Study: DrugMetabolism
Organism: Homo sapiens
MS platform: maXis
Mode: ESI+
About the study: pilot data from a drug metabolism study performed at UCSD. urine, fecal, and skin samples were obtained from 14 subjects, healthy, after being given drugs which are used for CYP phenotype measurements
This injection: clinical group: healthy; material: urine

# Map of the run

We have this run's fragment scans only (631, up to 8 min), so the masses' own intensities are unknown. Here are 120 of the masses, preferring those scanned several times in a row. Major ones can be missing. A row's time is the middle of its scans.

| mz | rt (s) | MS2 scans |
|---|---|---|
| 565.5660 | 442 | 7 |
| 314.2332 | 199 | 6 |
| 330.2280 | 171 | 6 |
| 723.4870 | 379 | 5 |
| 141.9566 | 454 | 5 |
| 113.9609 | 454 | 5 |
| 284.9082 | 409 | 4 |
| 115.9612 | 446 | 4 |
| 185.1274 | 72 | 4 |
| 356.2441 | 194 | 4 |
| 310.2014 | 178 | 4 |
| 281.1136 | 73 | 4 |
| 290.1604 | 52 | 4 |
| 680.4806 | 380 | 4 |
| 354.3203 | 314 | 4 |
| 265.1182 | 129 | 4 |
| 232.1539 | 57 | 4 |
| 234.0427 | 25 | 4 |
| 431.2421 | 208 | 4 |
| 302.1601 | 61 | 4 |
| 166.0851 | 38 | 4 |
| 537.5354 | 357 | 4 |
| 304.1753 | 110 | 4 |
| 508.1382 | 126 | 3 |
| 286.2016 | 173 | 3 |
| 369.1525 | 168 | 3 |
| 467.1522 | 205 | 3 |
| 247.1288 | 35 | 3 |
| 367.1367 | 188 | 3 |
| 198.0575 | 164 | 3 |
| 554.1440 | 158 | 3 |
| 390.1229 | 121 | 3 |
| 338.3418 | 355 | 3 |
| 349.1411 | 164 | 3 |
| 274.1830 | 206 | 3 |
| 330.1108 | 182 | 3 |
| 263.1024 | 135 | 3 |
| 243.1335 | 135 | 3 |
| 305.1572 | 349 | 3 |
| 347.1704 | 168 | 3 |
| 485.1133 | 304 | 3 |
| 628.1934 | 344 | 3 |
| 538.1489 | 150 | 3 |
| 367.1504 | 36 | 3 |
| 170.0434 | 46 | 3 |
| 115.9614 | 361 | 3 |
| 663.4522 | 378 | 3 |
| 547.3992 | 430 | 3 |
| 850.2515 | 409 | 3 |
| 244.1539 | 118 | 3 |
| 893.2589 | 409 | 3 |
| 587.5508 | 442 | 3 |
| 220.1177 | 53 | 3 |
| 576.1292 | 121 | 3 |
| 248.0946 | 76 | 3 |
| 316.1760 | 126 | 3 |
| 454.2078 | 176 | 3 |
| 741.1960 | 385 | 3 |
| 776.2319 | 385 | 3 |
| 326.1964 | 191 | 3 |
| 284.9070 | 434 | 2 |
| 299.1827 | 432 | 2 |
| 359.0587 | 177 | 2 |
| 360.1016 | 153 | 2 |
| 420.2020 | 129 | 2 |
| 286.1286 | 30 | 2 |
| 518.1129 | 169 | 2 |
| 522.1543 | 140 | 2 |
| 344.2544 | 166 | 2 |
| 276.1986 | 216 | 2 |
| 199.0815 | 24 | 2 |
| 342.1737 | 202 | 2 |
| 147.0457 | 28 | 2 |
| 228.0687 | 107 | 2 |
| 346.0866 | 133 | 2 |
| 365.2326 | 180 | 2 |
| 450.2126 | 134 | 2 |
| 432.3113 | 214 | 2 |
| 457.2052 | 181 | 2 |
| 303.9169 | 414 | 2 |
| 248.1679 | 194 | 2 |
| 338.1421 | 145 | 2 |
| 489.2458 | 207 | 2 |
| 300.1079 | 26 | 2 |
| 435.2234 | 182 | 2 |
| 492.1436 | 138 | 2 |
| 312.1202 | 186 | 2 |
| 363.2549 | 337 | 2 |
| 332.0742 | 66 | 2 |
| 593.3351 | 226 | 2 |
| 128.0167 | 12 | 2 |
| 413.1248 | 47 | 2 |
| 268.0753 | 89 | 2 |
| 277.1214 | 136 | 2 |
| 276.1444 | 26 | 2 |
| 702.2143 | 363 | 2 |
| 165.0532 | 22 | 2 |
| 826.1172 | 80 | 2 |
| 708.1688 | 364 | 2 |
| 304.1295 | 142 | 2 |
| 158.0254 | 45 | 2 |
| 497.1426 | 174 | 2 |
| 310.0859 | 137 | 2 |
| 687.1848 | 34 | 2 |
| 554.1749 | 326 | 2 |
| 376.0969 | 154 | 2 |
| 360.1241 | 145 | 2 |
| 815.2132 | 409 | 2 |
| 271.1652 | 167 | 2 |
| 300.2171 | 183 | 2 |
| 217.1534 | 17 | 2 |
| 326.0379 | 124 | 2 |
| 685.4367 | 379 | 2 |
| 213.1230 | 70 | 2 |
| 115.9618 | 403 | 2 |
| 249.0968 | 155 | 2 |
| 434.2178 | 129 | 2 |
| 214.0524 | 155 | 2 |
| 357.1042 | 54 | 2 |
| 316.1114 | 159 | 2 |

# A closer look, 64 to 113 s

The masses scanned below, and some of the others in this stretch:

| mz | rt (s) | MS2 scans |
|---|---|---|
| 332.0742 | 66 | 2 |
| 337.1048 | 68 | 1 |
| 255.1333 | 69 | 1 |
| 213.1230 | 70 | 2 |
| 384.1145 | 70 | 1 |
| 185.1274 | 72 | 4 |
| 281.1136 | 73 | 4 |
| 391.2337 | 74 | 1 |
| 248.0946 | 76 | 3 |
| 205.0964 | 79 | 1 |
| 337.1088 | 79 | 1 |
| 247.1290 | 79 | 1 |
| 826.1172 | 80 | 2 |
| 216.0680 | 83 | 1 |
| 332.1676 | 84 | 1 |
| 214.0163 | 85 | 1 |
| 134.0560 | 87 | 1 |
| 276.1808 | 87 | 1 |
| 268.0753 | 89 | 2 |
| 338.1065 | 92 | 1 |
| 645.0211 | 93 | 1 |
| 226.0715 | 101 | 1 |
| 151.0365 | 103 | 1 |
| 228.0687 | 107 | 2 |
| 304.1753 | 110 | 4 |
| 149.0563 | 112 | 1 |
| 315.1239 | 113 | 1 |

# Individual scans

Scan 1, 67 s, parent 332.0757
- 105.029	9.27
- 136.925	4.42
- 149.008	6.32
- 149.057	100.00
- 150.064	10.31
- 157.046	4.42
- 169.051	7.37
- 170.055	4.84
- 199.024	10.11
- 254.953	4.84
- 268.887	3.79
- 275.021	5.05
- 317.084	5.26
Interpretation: Not annotated.

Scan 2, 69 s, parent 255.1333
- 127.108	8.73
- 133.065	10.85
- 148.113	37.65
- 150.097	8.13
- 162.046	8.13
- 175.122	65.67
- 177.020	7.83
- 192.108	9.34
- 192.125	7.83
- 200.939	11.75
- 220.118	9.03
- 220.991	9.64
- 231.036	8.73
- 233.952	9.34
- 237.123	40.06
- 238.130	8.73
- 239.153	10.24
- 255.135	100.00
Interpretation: Assigned ions: 237.123 C12H17N2O3+, 175.122 C11H15N2+, 133.065 C9H9O+. Likely pyrraline, NC(CCCCn1c(C=O)ccc1CO)C(=O)O (C12H18N2O4, [M+H]+). Estimated probability 0.81.
Structure candidates for C12H18N2O4 [M+H]+, most likely first:
  pyrraline, NC(CCCCn1c(C=O)ccc1CO)C(=O)O, p=0.81
  other, p=0.19

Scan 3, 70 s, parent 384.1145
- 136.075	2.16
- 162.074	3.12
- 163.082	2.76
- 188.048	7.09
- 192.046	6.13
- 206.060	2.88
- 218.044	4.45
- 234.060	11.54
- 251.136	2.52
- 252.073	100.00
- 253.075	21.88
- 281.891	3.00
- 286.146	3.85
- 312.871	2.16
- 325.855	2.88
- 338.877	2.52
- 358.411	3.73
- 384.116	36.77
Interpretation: Tentatively S-N6-succinyladenosine, O=C(O)CC(Nc1ncnc2c1ncn2C1OC(CO)C(O)C1O)C(=O)O (C14H17N5O8, [M+H]+). A better scan would help confirm this. Estimated probability 0.66.
Structure candidates for C14H17N5O8 [M+H]+, most likely first:
  S-N6-succinyladenosine, O=C(O)CC(Nc1ncnc2c1ncn2C1OC(CO)C(O)C1O)C(=O)O, p=0.66
  other, p=0.34

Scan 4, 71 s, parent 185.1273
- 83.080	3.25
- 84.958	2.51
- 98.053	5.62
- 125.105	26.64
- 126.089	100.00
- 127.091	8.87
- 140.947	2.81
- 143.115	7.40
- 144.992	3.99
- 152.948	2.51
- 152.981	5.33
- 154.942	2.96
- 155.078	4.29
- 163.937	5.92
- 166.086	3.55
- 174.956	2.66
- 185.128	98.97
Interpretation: Composition C9H17N2O2+; not identified further. A better scan would help confirm this. Estimated probability 0.97.
Structure candidates for C9H16N2O2 [M+H]+, most likely first:
  N-[3-(2-oxopyrrolidin-1-yl)propyl]acetamide, CC(=O)NCCCN1CCCC1=O, p=0.41
  other, p=0.59

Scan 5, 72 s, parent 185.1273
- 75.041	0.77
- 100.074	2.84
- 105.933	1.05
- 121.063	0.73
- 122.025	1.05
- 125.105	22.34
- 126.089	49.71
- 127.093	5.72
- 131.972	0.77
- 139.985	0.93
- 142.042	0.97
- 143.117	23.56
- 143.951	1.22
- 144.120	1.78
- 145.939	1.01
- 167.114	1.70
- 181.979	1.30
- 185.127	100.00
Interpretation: Likely N-[3-(2-oxopyrrolidin-1-yl)propyl]acetamide, CC(=O)NCCCN1CCCC1=O (C9H16N2O2, [M+H]+). A better scan would help confirm this. Estimated probability 0.72.
Structure candidates for C9H16N2O2 [M+H]+, most likely first:
  N-[3-(2-oxopyrrolidin-1-yl)propyl]acetamide, CC(=O)NCCCN1CCCC1=O, p=0.72
  other, p=0.28

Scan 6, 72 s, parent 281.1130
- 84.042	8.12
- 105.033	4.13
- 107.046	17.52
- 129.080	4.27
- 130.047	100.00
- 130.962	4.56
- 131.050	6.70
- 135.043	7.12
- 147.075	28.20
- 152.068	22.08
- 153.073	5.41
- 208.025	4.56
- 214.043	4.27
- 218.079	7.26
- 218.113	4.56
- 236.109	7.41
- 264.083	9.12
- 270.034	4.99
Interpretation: Fragment formulas: 152.068 C8H10NO2+, 147.075 C5H11N2O3+. Likely formula C13H16N2O5 ([M+H]+, ion C13H17N2O5+). Some main peaks are unassigned, so the spectrum may be mixed.

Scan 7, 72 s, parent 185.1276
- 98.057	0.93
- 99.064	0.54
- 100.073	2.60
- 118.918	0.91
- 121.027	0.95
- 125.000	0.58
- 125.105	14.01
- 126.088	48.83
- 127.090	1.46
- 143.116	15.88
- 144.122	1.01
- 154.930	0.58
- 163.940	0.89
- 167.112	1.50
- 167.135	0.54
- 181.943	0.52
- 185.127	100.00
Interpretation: Composition C9H17N2O2+; not identified further. A better scan would help confirm this.

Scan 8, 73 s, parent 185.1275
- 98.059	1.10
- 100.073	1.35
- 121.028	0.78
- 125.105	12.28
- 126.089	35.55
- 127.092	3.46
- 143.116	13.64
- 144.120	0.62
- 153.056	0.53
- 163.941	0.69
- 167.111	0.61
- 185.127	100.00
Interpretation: Peaks explained: 143.116 C7H15N2O+, 126.089 C7H12NO+. Composition C9H17N2O2+; not identified further. Estimated probability 0.99.
Structure candidates for C9H16N2O2 [M+H]+, most likely first:
  N-[3-(2-oxopyrrolidin-1-yl)propyl]acetamide, CC(=O)NCCCN1CCCC1=O, p=0.46
  other, p=0.54

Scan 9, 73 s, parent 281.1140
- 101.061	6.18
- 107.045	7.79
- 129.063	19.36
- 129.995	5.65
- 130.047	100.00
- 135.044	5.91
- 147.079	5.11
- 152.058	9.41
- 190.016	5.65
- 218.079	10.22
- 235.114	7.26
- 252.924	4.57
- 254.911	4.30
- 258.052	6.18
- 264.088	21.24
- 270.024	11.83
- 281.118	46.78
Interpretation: Best ion formula, uncertain: C13H17N2O5+. A better scan would help confirm this. Some main peaks are unassigned, so the spectrum may be mixed.

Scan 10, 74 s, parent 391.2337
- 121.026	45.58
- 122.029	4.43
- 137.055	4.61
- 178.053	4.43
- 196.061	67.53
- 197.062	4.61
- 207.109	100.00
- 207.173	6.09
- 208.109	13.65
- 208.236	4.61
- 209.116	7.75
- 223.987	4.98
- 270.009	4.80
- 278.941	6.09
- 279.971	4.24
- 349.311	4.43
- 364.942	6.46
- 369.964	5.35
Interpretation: Fragment formulas: 209.116 C12H17O3+, 207.173 C14H23O+, 121.026 C5H6NaO2+. Best ion formula, uncertain: C18H32N4NaO4+. Estimated probability 0.73.

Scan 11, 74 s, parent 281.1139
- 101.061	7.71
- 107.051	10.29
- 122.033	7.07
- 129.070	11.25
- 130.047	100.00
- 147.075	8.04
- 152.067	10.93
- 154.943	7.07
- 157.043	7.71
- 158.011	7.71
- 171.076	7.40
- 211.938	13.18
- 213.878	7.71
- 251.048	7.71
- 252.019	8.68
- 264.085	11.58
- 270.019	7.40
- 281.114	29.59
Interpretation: Peaks explained: 264.085 C13H14NO5+, 129.070 C10H9+. Likely formula C13H16N2O5 ([M+H]+, ion C13H17N2O5+). Some main peaks are unassigned, so the spectrum may be mixed.

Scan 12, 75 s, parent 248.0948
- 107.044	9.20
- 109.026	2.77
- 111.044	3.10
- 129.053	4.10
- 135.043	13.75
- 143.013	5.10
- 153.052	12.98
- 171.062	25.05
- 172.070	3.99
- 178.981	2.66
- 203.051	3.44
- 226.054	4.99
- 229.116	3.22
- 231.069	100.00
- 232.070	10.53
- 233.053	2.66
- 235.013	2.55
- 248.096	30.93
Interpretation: Best ion formula, uncertain: C10H18NO4S+. A better scan would help confirm this. Estimated probability 0.84.

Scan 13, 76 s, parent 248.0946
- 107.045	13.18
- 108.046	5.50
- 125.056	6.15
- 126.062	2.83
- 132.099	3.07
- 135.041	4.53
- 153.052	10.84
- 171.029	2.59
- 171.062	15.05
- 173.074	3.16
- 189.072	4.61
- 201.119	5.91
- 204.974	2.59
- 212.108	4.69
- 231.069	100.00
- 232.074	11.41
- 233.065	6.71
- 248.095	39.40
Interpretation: Best ion formula, uncertain: C10H18NO4S+. A better scan would help confirm this. Estimated probability 0.84.

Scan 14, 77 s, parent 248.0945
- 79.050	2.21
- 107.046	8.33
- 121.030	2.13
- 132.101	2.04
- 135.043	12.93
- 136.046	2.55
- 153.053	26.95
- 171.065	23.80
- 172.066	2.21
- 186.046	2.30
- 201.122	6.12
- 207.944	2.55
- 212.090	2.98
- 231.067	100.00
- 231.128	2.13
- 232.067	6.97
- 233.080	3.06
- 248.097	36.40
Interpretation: Best ion formula, uncertain: C10H18NO4S+. A better scan would help confirm this. Estimated probability 0.84.

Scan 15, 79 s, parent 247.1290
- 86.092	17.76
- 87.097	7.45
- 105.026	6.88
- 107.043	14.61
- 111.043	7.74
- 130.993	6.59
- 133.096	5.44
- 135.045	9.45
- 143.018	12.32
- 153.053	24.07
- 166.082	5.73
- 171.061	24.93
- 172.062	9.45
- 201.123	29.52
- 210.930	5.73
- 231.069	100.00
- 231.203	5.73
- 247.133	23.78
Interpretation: Best ion formula, uncertain: C10H19N2O5+. A better scan would help confirm this. Some main peaks are unassigned, so the spectrum may be mixed.

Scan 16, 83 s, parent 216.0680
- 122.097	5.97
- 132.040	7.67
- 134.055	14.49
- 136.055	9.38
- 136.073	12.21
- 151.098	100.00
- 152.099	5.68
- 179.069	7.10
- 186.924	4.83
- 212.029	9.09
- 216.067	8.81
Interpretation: Likely formula C9H13NO3S ([M+H]+, ion C9H14NO3S+). A better scan would help confirm this. Estimated probability 0.77.

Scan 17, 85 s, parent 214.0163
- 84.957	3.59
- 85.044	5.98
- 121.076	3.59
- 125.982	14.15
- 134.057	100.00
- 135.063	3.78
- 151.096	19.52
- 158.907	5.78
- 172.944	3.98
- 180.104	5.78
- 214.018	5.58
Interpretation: Composition C8H8NO4S+; not identified further. A better scan would help confirm this. Some main peaks are unassigned, so the spectrum may be mixed.

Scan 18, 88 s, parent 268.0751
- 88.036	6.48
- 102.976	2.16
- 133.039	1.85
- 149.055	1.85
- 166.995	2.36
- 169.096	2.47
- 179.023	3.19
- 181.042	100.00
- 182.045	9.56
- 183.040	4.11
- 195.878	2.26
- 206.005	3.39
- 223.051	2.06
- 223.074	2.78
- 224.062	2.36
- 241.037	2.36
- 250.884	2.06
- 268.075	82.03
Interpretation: Tentatively COc1ccc2nc(SCC(N)C(=O)O)[nH]c2c1 (C11H13N3O3S, [M+H]+). Estimated probability 0.70.
Structure candidates for C11H13N3O3S [M+H]+, most likely first:
  COc1ccc2nc(SCC(N)C(=O)O)[nH]c2c1, p=0.70
  other, p=0.30

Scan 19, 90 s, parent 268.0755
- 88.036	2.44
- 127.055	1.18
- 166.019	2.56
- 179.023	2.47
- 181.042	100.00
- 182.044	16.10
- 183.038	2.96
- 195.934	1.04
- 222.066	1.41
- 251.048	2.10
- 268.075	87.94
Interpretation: Likely COc1ccc2nc(SCC(N)C(=O)O)[nH]c2c1 (C11H13N3O3S, [M+H]+). Estimated probability 0.71.
Structure candidates for C11H13N3O3S [M+H]+, most likely first:
  COc1ccc2nc(SCC(N)C(=O)O)[nH]c2c1, p=0.71
  other, p=0.29

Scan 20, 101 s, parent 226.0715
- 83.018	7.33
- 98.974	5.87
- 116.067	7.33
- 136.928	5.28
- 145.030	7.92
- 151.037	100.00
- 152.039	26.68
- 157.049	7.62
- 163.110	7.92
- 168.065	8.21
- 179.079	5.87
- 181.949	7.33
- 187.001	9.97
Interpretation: Composition C10H12NO5+; not identified further. Estimated probability 0.97. Class: Carboxylic acids and derivatives. A better scan would help confirm this.

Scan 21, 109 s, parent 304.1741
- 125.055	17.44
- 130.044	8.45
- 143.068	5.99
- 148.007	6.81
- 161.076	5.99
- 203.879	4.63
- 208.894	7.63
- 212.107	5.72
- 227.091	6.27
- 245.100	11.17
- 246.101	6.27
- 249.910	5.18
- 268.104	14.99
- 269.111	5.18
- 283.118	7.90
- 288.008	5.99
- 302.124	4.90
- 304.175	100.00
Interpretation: Best ion formula, uncertain: C14H26NO6+. A better scan would help confirm this.

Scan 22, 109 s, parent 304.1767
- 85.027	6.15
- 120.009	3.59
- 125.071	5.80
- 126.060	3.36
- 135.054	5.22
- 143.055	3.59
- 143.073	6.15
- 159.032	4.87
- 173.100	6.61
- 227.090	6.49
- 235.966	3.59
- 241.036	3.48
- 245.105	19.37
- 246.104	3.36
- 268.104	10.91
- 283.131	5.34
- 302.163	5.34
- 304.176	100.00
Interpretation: Best ion formula, uncertain: C14H26NO6+. A better scan would help confirm this.

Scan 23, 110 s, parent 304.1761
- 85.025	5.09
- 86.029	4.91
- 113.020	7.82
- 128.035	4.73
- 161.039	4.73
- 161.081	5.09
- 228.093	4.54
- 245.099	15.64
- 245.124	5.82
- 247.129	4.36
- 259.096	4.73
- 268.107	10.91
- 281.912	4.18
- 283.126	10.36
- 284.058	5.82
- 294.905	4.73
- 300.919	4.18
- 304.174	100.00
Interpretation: Best ion formula, uncertain: C14H26NO6+. A better scan would help confirm this.

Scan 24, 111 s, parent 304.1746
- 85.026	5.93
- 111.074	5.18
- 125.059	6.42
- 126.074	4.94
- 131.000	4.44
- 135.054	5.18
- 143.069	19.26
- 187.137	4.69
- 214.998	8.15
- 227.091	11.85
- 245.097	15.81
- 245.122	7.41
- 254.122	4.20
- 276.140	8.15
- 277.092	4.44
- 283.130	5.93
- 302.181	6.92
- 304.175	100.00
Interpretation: Best ion formula, uncertain: C14H26NO6+. A better scan would help confirm this.

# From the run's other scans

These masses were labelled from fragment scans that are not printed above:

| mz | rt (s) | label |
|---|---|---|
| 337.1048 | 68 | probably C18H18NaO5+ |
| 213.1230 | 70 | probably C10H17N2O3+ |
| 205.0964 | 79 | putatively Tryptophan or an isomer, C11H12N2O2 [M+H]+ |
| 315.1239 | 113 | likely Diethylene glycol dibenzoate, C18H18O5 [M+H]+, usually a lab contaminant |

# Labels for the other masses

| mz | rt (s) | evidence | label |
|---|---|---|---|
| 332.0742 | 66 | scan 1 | not assigned |
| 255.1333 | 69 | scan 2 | likely pyrraline, C12H18N2O4 [M+H]+ |
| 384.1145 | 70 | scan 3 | tentatively S-N6-succinyladenosine, C14H17N5O8 [M+H]+ |
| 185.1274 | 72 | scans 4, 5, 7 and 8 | likely N-[3-(2-oxopyrrolidin-1-yl)propyl]acetamide, C9H16N2O2 [M+H]+ |
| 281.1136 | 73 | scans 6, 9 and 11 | probably C13H16N2O5 [M+H]+ (the spectrum may be mixed) |
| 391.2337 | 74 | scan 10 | tentatively C18H32N4NaO4+ |
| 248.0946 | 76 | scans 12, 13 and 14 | tentatively C10H18NO4S+ |
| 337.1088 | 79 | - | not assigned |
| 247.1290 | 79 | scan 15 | tentatively C10H19N2O5+ (the spectrum may be mixed) |
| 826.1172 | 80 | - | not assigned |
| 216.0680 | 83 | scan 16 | probably C9H13NO3S [M+H]+ |
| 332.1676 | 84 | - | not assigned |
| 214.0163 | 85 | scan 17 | probably C8H8NO4S+ (the spectrum may be mixed) |
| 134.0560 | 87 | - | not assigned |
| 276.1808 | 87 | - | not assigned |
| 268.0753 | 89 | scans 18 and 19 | likely COc1ccc2nc(SCC(N)C(=O)O)[nH]c2c1, C11H13N3O3S [M+H]+ |
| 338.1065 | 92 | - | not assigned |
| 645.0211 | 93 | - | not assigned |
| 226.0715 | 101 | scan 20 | probably C10H12NO5+ |
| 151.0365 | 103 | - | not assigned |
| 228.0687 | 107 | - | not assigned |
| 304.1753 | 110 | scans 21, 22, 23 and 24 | tentatively C14H26NO6+ |
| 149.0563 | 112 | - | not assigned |